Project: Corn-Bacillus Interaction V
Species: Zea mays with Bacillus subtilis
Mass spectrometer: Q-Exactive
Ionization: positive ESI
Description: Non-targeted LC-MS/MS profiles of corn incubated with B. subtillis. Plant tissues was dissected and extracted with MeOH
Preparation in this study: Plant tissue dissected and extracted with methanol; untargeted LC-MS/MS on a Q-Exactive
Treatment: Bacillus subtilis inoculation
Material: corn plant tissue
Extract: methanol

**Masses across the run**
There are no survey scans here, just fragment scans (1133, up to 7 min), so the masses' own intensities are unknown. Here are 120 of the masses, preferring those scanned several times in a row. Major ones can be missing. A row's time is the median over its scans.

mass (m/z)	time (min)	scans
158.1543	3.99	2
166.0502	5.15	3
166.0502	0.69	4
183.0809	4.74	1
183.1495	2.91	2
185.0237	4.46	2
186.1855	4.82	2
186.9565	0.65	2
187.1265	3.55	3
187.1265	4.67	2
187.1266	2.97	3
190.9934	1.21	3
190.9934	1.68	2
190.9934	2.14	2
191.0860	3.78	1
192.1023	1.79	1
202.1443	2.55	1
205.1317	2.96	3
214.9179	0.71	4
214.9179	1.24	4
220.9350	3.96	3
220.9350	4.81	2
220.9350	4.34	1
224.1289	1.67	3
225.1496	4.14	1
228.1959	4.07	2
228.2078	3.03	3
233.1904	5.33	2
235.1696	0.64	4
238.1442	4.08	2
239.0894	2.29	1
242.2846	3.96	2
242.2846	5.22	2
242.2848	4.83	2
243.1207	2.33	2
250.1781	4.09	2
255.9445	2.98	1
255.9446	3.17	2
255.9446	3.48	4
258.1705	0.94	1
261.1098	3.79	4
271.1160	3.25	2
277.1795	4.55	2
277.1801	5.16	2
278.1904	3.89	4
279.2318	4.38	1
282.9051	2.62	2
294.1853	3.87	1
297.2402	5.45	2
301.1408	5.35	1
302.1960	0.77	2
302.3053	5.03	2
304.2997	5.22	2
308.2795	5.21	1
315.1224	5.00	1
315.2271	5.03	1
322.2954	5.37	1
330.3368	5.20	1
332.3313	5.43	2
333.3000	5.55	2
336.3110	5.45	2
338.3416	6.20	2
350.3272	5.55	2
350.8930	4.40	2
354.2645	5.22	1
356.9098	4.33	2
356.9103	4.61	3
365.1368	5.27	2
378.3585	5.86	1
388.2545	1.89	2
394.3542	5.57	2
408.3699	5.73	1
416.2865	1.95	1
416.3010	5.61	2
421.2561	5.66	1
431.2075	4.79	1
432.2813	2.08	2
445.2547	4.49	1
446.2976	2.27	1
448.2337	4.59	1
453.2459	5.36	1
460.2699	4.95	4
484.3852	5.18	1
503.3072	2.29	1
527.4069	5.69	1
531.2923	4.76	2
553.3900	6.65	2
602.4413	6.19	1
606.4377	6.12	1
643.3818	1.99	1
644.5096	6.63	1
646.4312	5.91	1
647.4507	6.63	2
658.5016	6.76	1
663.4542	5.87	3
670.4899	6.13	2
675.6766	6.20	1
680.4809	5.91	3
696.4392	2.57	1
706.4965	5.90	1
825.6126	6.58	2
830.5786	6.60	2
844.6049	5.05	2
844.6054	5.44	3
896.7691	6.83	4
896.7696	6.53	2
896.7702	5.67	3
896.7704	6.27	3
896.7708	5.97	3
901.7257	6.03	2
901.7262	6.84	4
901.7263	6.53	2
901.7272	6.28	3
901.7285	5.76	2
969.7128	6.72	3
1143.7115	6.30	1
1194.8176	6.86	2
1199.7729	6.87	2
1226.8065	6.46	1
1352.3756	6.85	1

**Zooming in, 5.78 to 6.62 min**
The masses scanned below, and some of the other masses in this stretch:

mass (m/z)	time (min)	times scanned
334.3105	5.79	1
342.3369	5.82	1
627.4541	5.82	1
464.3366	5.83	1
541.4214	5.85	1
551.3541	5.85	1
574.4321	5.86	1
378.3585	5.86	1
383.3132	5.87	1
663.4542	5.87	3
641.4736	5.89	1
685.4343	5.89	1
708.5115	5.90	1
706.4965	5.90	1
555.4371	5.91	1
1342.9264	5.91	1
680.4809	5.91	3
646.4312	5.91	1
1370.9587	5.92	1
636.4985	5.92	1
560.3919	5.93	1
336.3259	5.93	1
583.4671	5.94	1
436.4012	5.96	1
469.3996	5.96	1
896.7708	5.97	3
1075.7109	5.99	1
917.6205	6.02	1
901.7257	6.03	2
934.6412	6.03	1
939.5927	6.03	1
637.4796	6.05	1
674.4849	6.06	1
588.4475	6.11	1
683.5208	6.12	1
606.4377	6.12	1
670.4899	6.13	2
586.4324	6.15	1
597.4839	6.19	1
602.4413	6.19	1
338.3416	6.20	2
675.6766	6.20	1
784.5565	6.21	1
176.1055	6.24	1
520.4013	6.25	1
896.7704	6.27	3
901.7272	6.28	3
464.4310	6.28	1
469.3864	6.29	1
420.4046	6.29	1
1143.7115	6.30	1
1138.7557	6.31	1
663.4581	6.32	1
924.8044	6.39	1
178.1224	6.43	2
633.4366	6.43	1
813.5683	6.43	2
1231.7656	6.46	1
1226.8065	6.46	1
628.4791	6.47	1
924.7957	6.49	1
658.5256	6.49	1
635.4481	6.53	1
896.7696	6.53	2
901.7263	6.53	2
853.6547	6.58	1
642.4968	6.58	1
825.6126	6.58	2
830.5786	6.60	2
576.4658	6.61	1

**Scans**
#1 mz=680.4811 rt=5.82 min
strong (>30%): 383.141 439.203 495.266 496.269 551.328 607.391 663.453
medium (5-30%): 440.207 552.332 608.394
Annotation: [M+NH4]+ of C42H63O4P, probably Tris(2,4-di-tert-butylphenyl)phosphate, CC(C)(C)c1ccc(OP(=O)(Oc2ccc(C(C)(C)C)cc2C(C)(C)C)Oc2ccc(C(C)(C)C)cc2C(C)(C)C)c(C(C)(C)C)c1. Likely class: Organic phosphoric acids and derivatives.
Peaks: 663.453 C42H64O4P+ (loss of NH3) | 607.391 C38H56O4P+ (loss of C4H11N) | 551.328 C34H48O4P+ | 495.266 C30H40O4P+ | 439.203 C26H32O4P+ | 383.141 C22H24O4P+
Structure candidates for C42H63O4P [M+NH4]+, most likely first: Tris(2,4-di-tert-butylphenyl)phosphate, CC(C)(C)c1ccc(OP(=O)(Oc2ccc(C(C)(C)C)cc2C(C)(C)C)Oc2ccc(C(C)(C)C)cc2C(C)(C)C)c(C(C)(C)C)c1, p=0.84 | other, p=0.16

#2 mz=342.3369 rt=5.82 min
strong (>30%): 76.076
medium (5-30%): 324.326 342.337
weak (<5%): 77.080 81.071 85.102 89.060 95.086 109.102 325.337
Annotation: Tentatively N-(2-hydroxypropyl)octadecanamide, CCCCCCCCCCCCCCCCCC(=O)NCC(C)O or a related isomer (C21H43NO2, [M+H]+). Likely class: Fatty Acyls.
Peaks: 342.337 precursor | 324.326 C21H42NO+ (loss of H2O) | 76.076 C3H10NO+

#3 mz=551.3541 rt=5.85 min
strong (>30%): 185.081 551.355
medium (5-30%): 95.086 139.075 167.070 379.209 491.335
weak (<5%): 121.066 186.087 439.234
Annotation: Ion C29H52NaO8+, likely [M+Na]+ of C29H52O8; structure open. This scan alone may not settle the call.
Peaks: 551.355 precursor | 491.335 C27H48NaO6+ (loss of C2H4O2) | 379.209 C19H32NaO6+ | 185.081 C9H13O4+ | 167.070 C9H11O3+ | 139.075 C8H11O2+ | 121.066 C8H9O+ | 95.086 C7H11+

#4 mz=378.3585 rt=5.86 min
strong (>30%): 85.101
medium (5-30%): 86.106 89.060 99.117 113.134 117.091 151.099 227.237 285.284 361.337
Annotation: Tentatively 1-[1-(1-dodecoxypropan-2-yloxy)propan-2-yloxy]propan-2-ol, CCCCCCCCCCCCOCC(C)OCC(C)OCC(C)O or a related isomer (C21H44O4, [M+NH4]+). Likely class: Organooxygen compounds.
Peaks: 117.091 C6H13O2+ | 113.134 C8H17+ | 99.117 C7H15+ | 85.101 C6H13+

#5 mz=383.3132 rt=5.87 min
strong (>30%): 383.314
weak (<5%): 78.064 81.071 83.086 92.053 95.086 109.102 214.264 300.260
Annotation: Appears at about the same time as scan 4, and the two masses fit one molecule, C21H44O4, as [M+NH4]+ there and [M+Na]+ here. So this ion is probably C21H44NaO4+.

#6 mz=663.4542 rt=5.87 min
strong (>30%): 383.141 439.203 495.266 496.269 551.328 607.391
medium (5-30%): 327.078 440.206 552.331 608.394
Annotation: Elutes with scan 1, and the two masses fit one molecule, C42H63O4P, as [M+NH4]+ there and [M+H]+ here. C42H63O4P, seen as [M+H]+. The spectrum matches Tris(2,4-di-tert-butylphenyl)phosphate, CC(C)(C)c1ccc(OP(=O)(Oc2ccc(C(C)(C)C)cc2C(C)(C)C)Oc2ccc(C(C)(C)C)cc2C(C)(C)C)c(C(C)(C)C)c1 (MSI level 2). A positional isomer or stereoisomer could give the same spectrum. Belongs to Organic acids and derivatives > Organic phosphoric acids and derivatives.
Peaks: 607.391 C38H56O4P+ (loss of C4H8) | 551.328 C34H48O4P+ | 495.266 C30H40O4P+ | 439.203 C26H32O4P+ | 383.141 C22H24O4P+ | 327.078 C18H16O4P+

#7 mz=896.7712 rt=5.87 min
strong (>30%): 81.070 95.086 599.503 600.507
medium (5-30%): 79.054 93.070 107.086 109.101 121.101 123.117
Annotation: Lipid: TG 54:6 (C57H98O6, [M+NH4]+). Sum composition; the individual chains are not resolved.
Peaks: 599.503 C39H67O4+ | 123.117 C9H15+ | 121.101 C9H13+ | 109.101 C8H13+ | 107.086 C8H11+ | 95.086 C7H11+ | 93.070 C7H9+ | 81.070 C6H9+ | 79.054 C6H7+

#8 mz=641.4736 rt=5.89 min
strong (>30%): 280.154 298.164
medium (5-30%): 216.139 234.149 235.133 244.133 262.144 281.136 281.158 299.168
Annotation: Ion formula probably C35H65N2O8+.
Peaks: 298.164 C15H24NO5+ | 281.136 C10H21N2O7+ | 280.154 C15H22NO4+ | 262.144 C15H20NO3+ | 244.133 C15H18NO2+ | 235.133 C14H19O3+ | 234.149 C14H20NO2+ | 216.139 C14H18NO+

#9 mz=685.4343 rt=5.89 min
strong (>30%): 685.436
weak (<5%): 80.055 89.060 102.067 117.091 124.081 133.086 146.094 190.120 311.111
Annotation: Appears at about the same time as scan 1, and the two masses fit one molecule, C42H63O4P, as [M+NH4]+ there and [M+Na]+ here. The ion is then C42H63NaO4P+.

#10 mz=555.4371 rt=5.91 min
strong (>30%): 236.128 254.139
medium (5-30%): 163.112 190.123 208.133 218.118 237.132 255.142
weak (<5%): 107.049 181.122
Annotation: Ion formula probably C31H59N2O6+.
Peaks: 254.139 C13H20NO4+ | 236.128 C13H18NO3+ | 218.118 C13H16NO2+ | 208.133 C12H18NO2+ | 190.123 C12H16NO+ | 181.122 C11H17O2+ | 163.112 C11H15O+ | 107.049 C7H7O+

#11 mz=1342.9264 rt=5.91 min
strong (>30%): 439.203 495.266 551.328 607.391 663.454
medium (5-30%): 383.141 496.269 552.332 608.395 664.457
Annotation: Comes out with scan 1, and the two masses fit one molecule, C42H63O4P, as [M+NH4]+ there and [2M+NH4]+ here. That would make the ion C84H130NO8P2+.

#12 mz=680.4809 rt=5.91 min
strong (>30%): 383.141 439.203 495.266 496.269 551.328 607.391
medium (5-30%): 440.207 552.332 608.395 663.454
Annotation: [M+NH4]+ of C42H63O4P, probably Tris(2,4-di-tert-butylphenyl)phosphate, CC(C)(C)c1ccc(OP(=O)(Oc2ccc(C(C)(C)C)cc2C(C)(C)C)Oc2ccc(C(C)(C)C)cc2C(C)(C)C)c(C(C)(C)C)c1. Likely class: Organic phosphoric acids and derivatives.
Peaks: 663.454 C42H64O4P+ (loss of NH3) | 607.391 C38H56O4P+ (loss of C4H11N) | 551.328 C34H48O4P+ | 495.266 C30H40O4P+ | 439.203 C26H32O4P+ | 383.141 C22H24O4P+
Structure candidates for C42H63O4P [M+NH4]+, most likely first: Tris(2,4-di-tert-butylphenyl)phosphate, CC(C)(C)c1ccc(OP(=O)(Oc2ccc(C(C)(C)C)cc2C(C)(C)C)Oc2ccc(C(C)(C)C)cc2C(C)(C)C)c(C(C)(C)C)c1, p=0.86 | other, p=0.14

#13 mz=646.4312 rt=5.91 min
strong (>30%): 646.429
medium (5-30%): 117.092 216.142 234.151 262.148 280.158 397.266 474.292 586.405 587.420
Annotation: Ion C35H61NNaO8+, likely [M+Na]+ of C35H61NO8; structure open. This scan alone may not settle the call.
Peaks: 646.429 precursor | 586.405 C33H57NNaO6+ (loss of C2H4O2) | 117.092 C6H13O2+

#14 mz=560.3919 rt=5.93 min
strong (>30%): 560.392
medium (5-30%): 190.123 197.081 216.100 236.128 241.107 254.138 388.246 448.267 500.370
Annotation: Ion C31H55NNaO6+, likely [M+Na]+ of C31H55NO6; structure open. This scan alone may not settle the call.
Peaks: 560.392 precursor | 500.370 C29H51NNaO4+ (loss of C2H4O2) | 448.267 C23H39NNaO6+ | 388.246 C21H35NNaO4+ | 241.107 C12H17O5+ | 236.128 C13H18NO3+ | 197.081 C10H13O4+ | 190.123 C12H16NO+

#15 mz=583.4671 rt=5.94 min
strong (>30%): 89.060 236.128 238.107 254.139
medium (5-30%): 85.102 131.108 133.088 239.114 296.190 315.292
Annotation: Formula: undetermined. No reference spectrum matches.

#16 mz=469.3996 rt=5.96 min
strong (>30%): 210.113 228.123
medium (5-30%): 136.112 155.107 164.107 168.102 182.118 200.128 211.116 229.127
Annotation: Ranked ion formulas (unconfirmed): C27H53N2O4+, score 0.25. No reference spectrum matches.

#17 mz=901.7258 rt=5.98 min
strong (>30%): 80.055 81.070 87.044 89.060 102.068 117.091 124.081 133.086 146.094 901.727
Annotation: Comes out with scan 7, and together they fit one molecule, C57H98O6, as [M+NH4]+ there and [M+Na]+ here. So this ion is probably C57H98NaO6+.
Peaks: 901.727 precursor | 117.091 C6H13O2+ | 87.044 C4H7O2+ | 81.070 C6H9+

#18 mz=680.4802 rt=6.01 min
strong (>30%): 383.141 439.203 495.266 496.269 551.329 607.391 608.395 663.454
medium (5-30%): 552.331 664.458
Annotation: [M+NH4]+ of C42H63O4P, probably Tris(2,4-di-tert-butylphenyl)phosphate, CC(C)(C)c1ccc(OP(=O)(Oc2ccc(C(C)(C)C)cc2C(C)(C)C)Oc2ccc(C(C)(C)C)cc2C(C)(C)C)c(C(C)(C)C)c1. Likely class: Organic phosphoric acids and derivatives.
Peaks: 663.454 C42H64O4P+ (loss of NH3) | 607.391 C38H56O4P+ (loss of C4H11N) | 551.329 C34H48O4P+ | 495.266 C30H40O4P+ | 439.203 C26H32O4P+ | 383.141 C22H24O4P+
Structure candidates for C42H63O4P [M+NH4]+, most likely first: Tris(2,4-di-tert-butylphenyl)phosphate, CC(C)(C)c1ccc(OP(=O)(Oc2ccc(C(C)(C)C)cc2C(C)(C)C)Oc2ccc(C(C)(C)C)cc2C(C)(C)C)c(C(C)(C)C)c1, p=0.84 | other, p=0.16

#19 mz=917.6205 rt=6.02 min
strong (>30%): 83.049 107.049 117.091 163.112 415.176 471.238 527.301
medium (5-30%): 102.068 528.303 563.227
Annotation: Ion formula probably C56H85O10+. This scan alone may not settle the call.
Peaks: 563.227 C32H35O9+ | 527.301 C31H43O7+ | 471.238 C27H35O7+ | 415.176 C23H27O7+ | 163.112 C11H15O+ | 117.091 C6H13O2+ | 107.049 C7H7O+ | 83.049 C5H7O+
Structure candidates for C56H84O10 [M+H]+, most likely first: CC(C)(C)c1cc(CCC(=O)OCC(CO)(COC(=O)CCc2cc(C(C)(C)C)c(O)c(C(C)(C)C)c2)COC(=O)CCc2cc(C(C)(C)C)c(O)c(C(C)(C)C)c2)cc(C(C)(C)C)c1O, p=0.20 | other, p=0.80

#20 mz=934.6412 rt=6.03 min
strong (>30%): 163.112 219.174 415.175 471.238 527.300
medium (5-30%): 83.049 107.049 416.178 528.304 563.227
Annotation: [M+NH4]+ of C56H84O10, probably CC(C)(C)c1cc(CCC(=O)OCC(CO)(COC(=O)CCc2cc(C(C)(C)C)c(O)c(C(C)(C)C)c2)COC(=O)CCc2cc(C(C)(C)C)c(O)c(C(C)(C)C)c2)cc(C(C)(C)C)c1O.
Peaks: 527.300 C31H43O7+ | 471.238 C27H35O7+ | 415.175 C23H27O7+ | 219.174 C15H23O+ from *Cc1cc(C(C)(C)C)c(O)c(C(C)(C)C)c1 | 163.112 C11H15O+ | 107.049 C7H7O+ hydroxybenzyl | 83.049 C5H7O+
Structure candidates for C56H84O10 [M+NH4]+, most likely first: CC(C)(C)c1cc(CCC(=O)OCC(CO)(COC(=O)CCc2cc(C(C)(C)C)c(O)c(C(C)(C)C)c2)COC(=O)CCc2cc(C(C)(C)C)c(O)c(C(C)(C)C)c2)cc(C(C)(C)C)c1O, p=0.75 | other, p=0.25

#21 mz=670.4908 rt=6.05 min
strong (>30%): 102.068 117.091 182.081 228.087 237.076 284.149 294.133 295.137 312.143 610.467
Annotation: Losses from the precursor: C2H4O2 to 610.467. Formula: undetermined. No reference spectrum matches.

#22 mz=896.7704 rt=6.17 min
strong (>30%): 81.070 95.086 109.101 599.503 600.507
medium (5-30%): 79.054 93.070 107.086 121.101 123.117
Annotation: Lipid: TG 54:6 (C57H98O6, [M+NH4]+). Sum composition; the individual chains are not resolved.
Peaks: 599.503 C39H67O4+ | 123.117 C9H15+ | 121.101 C9H13+ | 109.101 C8H13+ | 107.086 C8H11+ | 95.086 C7H11+ | 93.070 C7H9+ | 81.070 C6H9+ | 79.054 C6H7+

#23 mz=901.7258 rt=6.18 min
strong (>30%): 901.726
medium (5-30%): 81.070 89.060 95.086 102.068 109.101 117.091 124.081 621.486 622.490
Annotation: Comes out with scan 22, and together they fit one molecule, C57H98O6, as [M+NH4]+ there and [M+Na]+ here. So this ion is probably C57H98NaO6+.
Peaks: 901.726 precursor | 117.091 C6H13O2+ | 109.101 C8H13+ | 95.086 C7H11+ | 81.070 C6H9+

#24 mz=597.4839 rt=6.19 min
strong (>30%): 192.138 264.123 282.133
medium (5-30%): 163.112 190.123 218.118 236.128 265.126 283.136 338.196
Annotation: Ion formula probably C39H65O4+. This scan alone may not settle the call. Much of the strong signal is not assigned to this ion.

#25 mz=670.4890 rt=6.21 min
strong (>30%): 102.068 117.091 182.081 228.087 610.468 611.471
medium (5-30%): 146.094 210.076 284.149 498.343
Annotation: Losses from the precursor: C2H4O2 to 610.468. Ranked ion formulas (unconfirmed): C37H68NO9+, score 0.29. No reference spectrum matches.

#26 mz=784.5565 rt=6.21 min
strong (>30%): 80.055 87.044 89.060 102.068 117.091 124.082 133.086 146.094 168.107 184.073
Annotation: Formula: undetermined. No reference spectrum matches.

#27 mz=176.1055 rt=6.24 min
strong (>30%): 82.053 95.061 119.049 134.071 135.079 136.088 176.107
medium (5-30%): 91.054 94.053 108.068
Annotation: Ion formula probably C9H15NNaO+. Another ion of the same compound would help confirm this.

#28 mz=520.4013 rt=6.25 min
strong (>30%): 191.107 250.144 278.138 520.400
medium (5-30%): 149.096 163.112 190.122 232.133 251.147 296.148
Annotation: Ranked ion formulas (unconfirmed): C31H54NO5+, score 0.73. Under C31H54NO5+: fragment formulas: 296.148 C15H22NO5+, 278.138 C15H20NO4+, 250.144 C14H20NO3+, 232.133 C14H18NO2+, 191.107 C12H15O2+, 190.122 C12H16NO+, 163.112 C11H15O+, 149.096 C10H13O+. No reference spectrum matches.

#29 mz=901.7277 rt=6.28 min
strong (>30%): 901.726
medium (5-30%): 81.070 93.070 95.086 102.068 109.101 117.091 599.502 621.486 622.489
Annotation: Appears at about the same time as scan 22, and together they fit one molecule, C57H98O6, as [M+NH4]+ there and [M+Na]+ here. The ion is then C57H98NaO6+.
Peaks: 901.726 precursor | 117.091 C6H13O2+ | 109.101 C8H13+ | 95.086 C7H11+ | 93.070 C7H9+ | 81.070 C6H9+

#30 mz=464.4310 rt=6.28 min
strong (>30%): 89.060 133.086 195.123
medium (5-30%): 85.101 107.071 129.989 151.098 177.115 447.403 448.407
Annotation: Tentatively 2-[2-[2-(2-octadecoxyethoxy)ethoxy]ethoxy]ethanol, CCCCCCCCCCCCCCCCCCOCCOCCOCCOCCO or a related isomer (C26H54O5, [M+NH4]+). Likely class: Organooxygen compounds.
Peaks: 447.403 C26H55O5+ (loss of NH3) | 195.123 C8H19O5+ | 107.071 C4H11O3+ | 85.101 C6H13+

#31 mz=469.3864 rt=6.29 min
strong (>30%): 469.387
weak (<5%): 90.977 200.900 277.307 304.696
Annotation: Elutes with scan 30, and together they fit one molecule, C26H54O5, as [M+NH4]+ there and [M+Na]+ here. The ion is then C26H54NaO5+.

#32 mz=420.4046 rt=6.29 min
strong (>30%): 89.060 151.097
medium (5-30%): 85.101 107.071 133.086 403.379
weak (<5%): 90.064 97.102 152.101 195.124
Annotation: Tentatively 2-[2-(2-octadecoxyethoxy)ethoxy]ethanol, CCCCCCCCCCCCCCCCCCOCCOCCOCCO or a related isomer (C24H50O4, [M+NH4]+). Likely class: Organooxygen compounds.
Peaks: 403.379 C24H51O4+ (loss of NH3) | 151.097 C6H15O4+ | 107.071 C4H11O3+ | 85.101 C6H13+

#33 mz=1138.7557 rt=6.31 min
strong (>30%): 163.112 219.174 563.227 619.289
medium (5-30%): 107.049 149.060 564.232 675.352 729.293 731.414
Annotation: Ion formula probably C69H104NO12+.
Peaks: 731.414 C44H59O9+ | 729.293 C41H45O12+ | 675.352 C40H51O9+ | 219.174 C15H23O+ | 163.112 C11H15O+ | 149.060 C9H9O2+ | 107.049 C7H7O+
Structure candidates for C69H100O12 [M+NH4]+, most likely first: CC(C)(C)c1cc(CCC(=O)OC(OC(=O)CCc2cc(C(C)(C)C)c(O)c(C(C)(C)C)c2)(OC(=O)CCc2cc(C(C)(C)C)c(O)c(C(C)(C)C)c2)OC(=O)CCc2cc(C(C)(C)C)c(O)c(C(C)(C)C)c2)cc(C(C)(C)C)c1O, p=0.11 | CC(C)(C)c1cc(CCC(=O)OCC(COC(=O)CCc2cc(C(C)(C)C)c(O)c(C(C)(C)C)c2)(COC(=O)CCc2cc(C(C)(C)C)c(O)c(C(C)(C)C)c2)COC(=O)CCc2cc(C(C)(C)C)c(O)c(C(C)(C)C)c2)ccc1O, p=0.09 | other, p=0.80

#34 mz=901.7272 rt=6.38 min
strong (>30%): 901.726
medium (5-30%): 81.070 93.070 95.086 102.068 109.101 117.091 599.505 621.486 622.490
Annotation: This mass peaks at the same time as that of scan 22, and the two masses fit one molecule, C57H98O6, as [M+NH4]+ there and [M+Na]+ here. The ion is then C57H98NaO6+.
Peaks: 901.726 precursor | 117.091 C6H13O2+ | 109.101 C8H13+ | 95.086 C7H11+ | 93.070 C7H9+ | 81.070 C6H9+

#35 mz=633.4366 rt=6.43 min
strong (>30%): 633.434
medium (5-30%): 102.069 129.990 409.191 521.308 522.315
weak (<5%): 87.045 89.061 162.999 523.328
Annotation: Ion formula probably C35H62NaO8+. This scan alone may not settle the call.
Peaks: 633.434 precursor | 521.308 C27H46NaO8+ | 162.999 C6H4NaO4+ | 87.045 C4H7O2+

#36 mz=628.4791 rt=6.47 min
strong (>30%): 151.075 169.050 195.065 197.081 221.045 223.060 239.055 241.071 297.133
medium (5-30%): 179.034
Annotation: Ion C35H66NO8+, likely [M+NH4]+ of C35H62O8; structure open.
Peaks: 297.133 C15H21O6+ | 241.071 C11H13O6+ | 239.055 C11H11O6+ | 223.060 C11H11O5+ | 221.045 C11H9O5+ | 197.081 C10H13O4+ | 195.065 C10H11O4+ | 179.034 C9H7O4+ | 169.050 C8H9O4+ | 151.075 C9H11O2+

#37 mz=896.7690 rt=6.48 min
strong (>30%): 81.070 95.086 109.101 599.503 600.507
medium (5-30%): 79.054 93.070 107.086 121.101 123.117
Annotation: [M+NH4]+ of TG 54:6, C57H98O6 (rule-based lipid annotation).
Peaks: 599.503 C39H67O4+ | 123.117 C9H15+ | 121.101 C9H13+ | 109.101 C8H13+ | 107.086 C8H11+ | 95.086 C7H11+ | 93.070 C7H9+ | 81.070 C6H9+ | 79.054 C6H7+

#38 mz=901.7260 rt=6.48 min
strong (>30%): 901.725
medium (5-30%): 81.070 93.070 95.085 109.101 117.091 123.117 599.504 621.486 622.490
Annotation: Elutes with scan 37, and together they fit one molecule, C57H98O6, as [M+NH4]+ there and [M+Na]+ here. That would make the ion C57H98NaO6+.
Peaks: 901.725 precursor | 123.117 C9H15+ | 117.091 C6H13O2+ | 109.101 C8H13+ | 95.085 C7H11+ | 93.070 C7H9+ | 81.070 C6H9+

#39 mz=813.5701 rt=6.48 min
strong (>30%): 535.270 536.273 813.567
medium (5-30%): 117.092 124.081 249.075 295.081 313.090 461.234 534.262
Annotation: Ion formula probably C53H73N4O3+.
Peaks: 813.567 precursor | 535.270 C33H35N4O3+ | 461.234 C30H29N4O+ | 295.081 C15H11N4O3+ | 249.075 C14H9N4O+ | 117.092 C6H13O2+
Structure candidates for C53H72N4O3 [M+H]+, most likely first: C=Cc1c(C)c2cc3nc(c4c5[nH]c(cc6nc(cc1[nH]2)C(C)=C6CC)c(C)c5C(=O)C4)C(CCC(=O)OCC=C(C)CCCC(C)CCCC(C)CCCC(C)C)C3C, p=0.16 | other, p=0.84

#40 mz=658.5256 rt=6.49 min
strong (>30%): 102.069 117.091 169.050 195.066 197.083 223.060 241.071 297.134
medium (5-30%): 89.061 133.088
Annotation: Formula: undetermined. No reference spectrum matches.

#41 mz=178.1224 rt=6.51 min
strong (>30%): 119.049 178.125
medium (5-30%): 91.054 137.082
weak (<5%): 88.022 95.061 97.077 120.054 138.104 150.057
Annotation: Losses from the precursor: C3H9N to 119.049. Ranked ion formulas (unconfirmed): C11H16NO+, score 0.54. If right, neutral C11H15NO, [M+H]+. Under C11H16NO+: assigned ions: 119.049 C8H7O+, 91.054 C7H7+. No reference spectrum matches.

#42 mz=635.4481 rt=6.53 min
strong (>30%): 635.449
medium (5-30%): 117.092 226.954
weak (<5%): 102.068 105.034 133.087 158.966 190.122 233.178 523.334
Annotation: Ion formula probably C35H64NaO8+. This scan alone may not settle the call.

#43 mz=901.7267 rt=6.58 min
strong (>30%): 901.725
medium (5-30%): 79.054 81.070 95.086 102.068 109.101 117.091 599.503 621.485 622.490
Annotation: Comes out with scan 37, and the two masses fit one molecule, C57H98O6, as [M+NH4]+ there and [M+Na]+ here. So this ion is probably C57H98NaO6+.
Peaks: 901.725 precursor | 117.091 C6H13O2+ | 109.101 C8H13+ | 95.086 C7H11+ | 81.070 C6H9+ | 79.054 C6H7+

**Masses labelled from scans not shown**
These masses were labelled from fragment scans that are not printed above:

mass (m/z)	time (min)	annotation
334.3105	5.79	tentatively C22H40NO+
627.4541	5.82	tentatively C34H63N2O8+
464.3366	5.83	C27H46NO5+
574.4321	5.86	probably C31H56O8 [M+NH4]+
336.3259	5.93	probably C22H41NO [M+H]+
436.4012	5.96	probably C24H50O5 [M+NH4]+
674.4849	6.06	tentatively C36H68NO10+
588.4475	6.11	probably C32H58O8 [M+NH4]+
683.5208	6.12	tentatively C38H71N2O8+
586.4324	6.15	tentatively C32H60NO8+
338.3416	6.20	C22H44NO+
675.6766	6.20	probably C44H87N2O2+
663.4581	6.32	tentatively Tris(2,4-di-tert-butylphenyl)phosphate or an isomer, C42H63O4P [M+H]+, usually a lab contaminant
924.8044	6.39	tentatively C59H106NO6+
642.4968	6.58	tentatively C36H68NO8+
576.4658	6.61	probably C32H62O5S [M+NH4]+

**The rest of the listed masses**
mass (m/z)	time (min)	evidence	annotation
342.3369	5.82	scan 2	tentatively N-(2-hydroxypropyl)octadecanamide or an isomer, C21H43NO2 [M+H]+
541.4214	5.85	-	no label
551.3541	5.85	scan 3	probably C29H52O8 [M+Na]+
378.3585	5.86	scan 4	tentatively 1-[1-(1-dodecoxypropan-2-yloxy)propan-2-yloxy]propan-2-ol or an isomer, C21H44O4 [M+NH4]+, usually a lab contaminant
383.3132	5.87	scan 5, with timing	probably [M+Na]+ of the molecule that gives 378.3585 (C21H44O4), usually a lab contaminant
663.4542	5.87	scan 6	putatively Tris(2,4-di-tert-butylphenyl)phosphate, C42H63O4P [M+H]+, usually a lab contaminant
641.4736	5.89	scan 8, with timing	probably [M+NH4]+ of the molecule that gives 646.4312 (C35H61NO8)
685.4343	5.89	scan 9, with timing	probably [M+Na]+ of the molecule that gives 663.4542 (putatively Tris(2,4-di-tert-butylphenyl)phosphate), usually a lab contaminant
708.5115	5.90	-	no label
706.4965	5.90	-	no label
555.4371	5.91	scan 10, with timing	probably [M+NH4]+ of the molecule that gives 560.3919 (C31H55NO6)
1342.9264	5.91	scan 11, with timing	probably [2M+NH4]+ of the molecule that gives 663.4542 (putatively Tris(2,4-di-tert-butylphenyl)phosphate), usually a lab contaminant
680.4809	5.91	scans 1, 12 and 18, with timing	probably [M+NH4]+ of the molecule that gives 663.4542 (putatively Tris(2,4-di-tert-butylphenyl)phosphate), usually a lab contaminant
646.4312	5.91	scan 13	probably C35H61NO8 [M+Na]+
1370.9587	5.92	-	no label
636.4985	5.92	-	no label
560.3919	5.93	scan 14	probably C31H55NO6 [M+Na]+
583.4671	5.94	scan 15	no label
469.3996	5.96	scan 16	no label
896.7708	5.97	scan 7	TG 54:6, C57H98O6 [M+NH4]+
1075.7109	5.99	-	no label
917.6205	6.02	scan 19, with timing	probably [M+H]+ of the molecule that gives 934.6412 (C56H84O10), usually a lab contaminant
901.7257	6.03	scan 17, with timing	probably [M+Na]+ of the molecule that gives 896.7708 (TG 54:6)
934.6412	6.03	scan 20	likely CC(C)(C)c1cc(CCC(=O)OCC(CO)(COC(=O)CCc2cc(C(C)(C)C)c(O)c(C(C)(C)C)c2)COC(=O)CCc2cc(C(C)(C)C)c(O)c(C(C)(C)C)c2)cc(C(C)(C)C)c1O, C56H84O10 [M+NH4]+, usually a lab contaminant
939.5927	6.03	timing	probably [M+Na]+ of the molecule that gives 934.6412 (C56H84O10), usually a lab contaminant
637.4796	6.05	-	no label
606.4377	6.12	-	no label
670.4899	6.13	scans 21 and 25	no label
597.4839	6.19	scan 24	tentatively C39H65O4+ (the spectrum may be mixed)
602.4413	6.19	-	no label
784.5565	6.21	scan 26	no label
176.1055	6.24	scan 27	tentatively C9H15NNaO+
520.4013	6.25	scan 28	no label
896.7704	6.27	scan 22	TG 54:6, C57H98O6 [M+NH4]+
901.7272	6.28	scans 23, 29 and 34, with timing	probably [M+Na]+ of the molecule that gives 896.7704 (TG 54:6)
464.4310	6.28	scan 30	tentatively 2-[2-[2-(2-octadecoxyethoxy)ethoxy]ethoxy]ethanol or an isomer, C26H54O5 [M+NH4]+, usually a lab contaminant
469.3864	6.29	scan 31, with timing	probably [M+Na]+ of the molecule that gives 464.4310 (C26H54O5), usually a lab contaminant
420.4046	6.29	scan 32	tentatively 2-[2-(2-octadecoxyethoxy)ethoxy]ethanol or an isomer, C24H50O4 [M+NH4]+, usually a lab contaminant
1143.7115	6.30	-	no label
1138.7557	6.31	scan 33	tentatively C69H104NO12+
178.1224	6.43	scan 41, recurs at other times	no label (perhaps background, or a peak's tail)
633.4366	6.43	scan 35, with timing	probably [M+Na]+ of the molecule that gives 628.4791 (C35H62O8)
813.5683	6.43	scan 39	tentatively C53H73N4O3+
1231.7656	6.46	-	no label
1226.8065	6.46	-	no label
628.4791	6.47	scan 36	probably C35H62O8 [M+NH4]+
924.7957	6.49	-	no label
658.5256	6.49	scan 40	no label
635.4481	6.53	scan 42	tentatively C35H64NaO8+
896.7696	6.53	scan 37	TG 54:6, C57H98O6 [M+NH4]+
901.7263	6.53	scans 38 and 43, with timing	probably [M+Na]+ of the molecule that gives 896.7696 (TG 54:6)
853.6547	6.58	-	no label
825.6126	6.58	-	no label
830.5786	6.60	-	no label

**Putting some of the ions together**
- At 5.86 min, 2 masses probably come from one molecule, tentatively 1-[1-(1-dodecoxypropan-2-yloxy)propan-2-yloxy]propan-2-ol or an isomer (C21H44O4), usually a lab contaminant: 378.3585 [M+NH4]+ and 383.3132 [M+Na]+.
- At 5.87 min, 4 masses probably come from one molecule, putatively Tris(2,4-di-tert-butylphenyl)phosphate (C42H63O4P), usually a lab contaminant: 663.4542 [M+H]+, 685.4343 [M+Na]+, 680.4809 [M+NH4]+ and 1342.9264 [2M+NH4]+.
- At 5.91 min, 2 masses probably come from one molecule, C35H61NO8: 646.4312 [M+Na]+ and 641.4736 [M+NH4]+.
- At 5.93 min, 2 masses probably come from one molecule, C31H55NO6: 560.3919 [M+Na]+ and 555.4371 [M+NH4]+.
- At 5.97 min, 2 masses probably come from one molecule, TG 54:6 (C57H98O6): 896.7708 [M+NH4]+ and 901.7257 [M+Na]+.
- At 6.03 min, 3 masses probably come from one molecule, likely CC(C)(C)c1cc(CCC(=O)OCC(CO)(COC(=O)CCc2cc(C(C)(C)C)c(O)c(C(C)(C)C)c2)COC(=O)CCc2cc(C(C)(C)C)c(O)c(C(C)(C)C)c2)cc(C(C)(C)C)c1O (C56H84O10), usually a lab contaminant: 934.6412 [M+NH4]+, 917.6205 [M+H]+ and 939.5927 [M+Na]+.
- At 6.27 min, 2 masses probably come from one molecule, TG 54:6 (C57H98O6): 896.7704 [M+NH4]+ and 901.7272 [M+Na]+.
- At 6.28 min, 2 masses probably come from one molecule, tentatively 2-[2-[2-(2-octadecoxyethoxy)ethoxy]ethoxy]ethanol or an isomer (C26H54O5), usually a lab contaminant: 464.4310 [M+NH4]+ and 469.3864 [M+Na]+.
- At 6.47 min, 2 masses probably come from one molecule, C35H62O8: 628.4791 [M+NH4]+ and 633.4366 [M+Na]+.
- At 6.53 min, 2 masses probably come from one molecule, TG 54:6 (C57H98O6): 896.7696 [M+NH4]+ and 901.7263 [M+Na]+.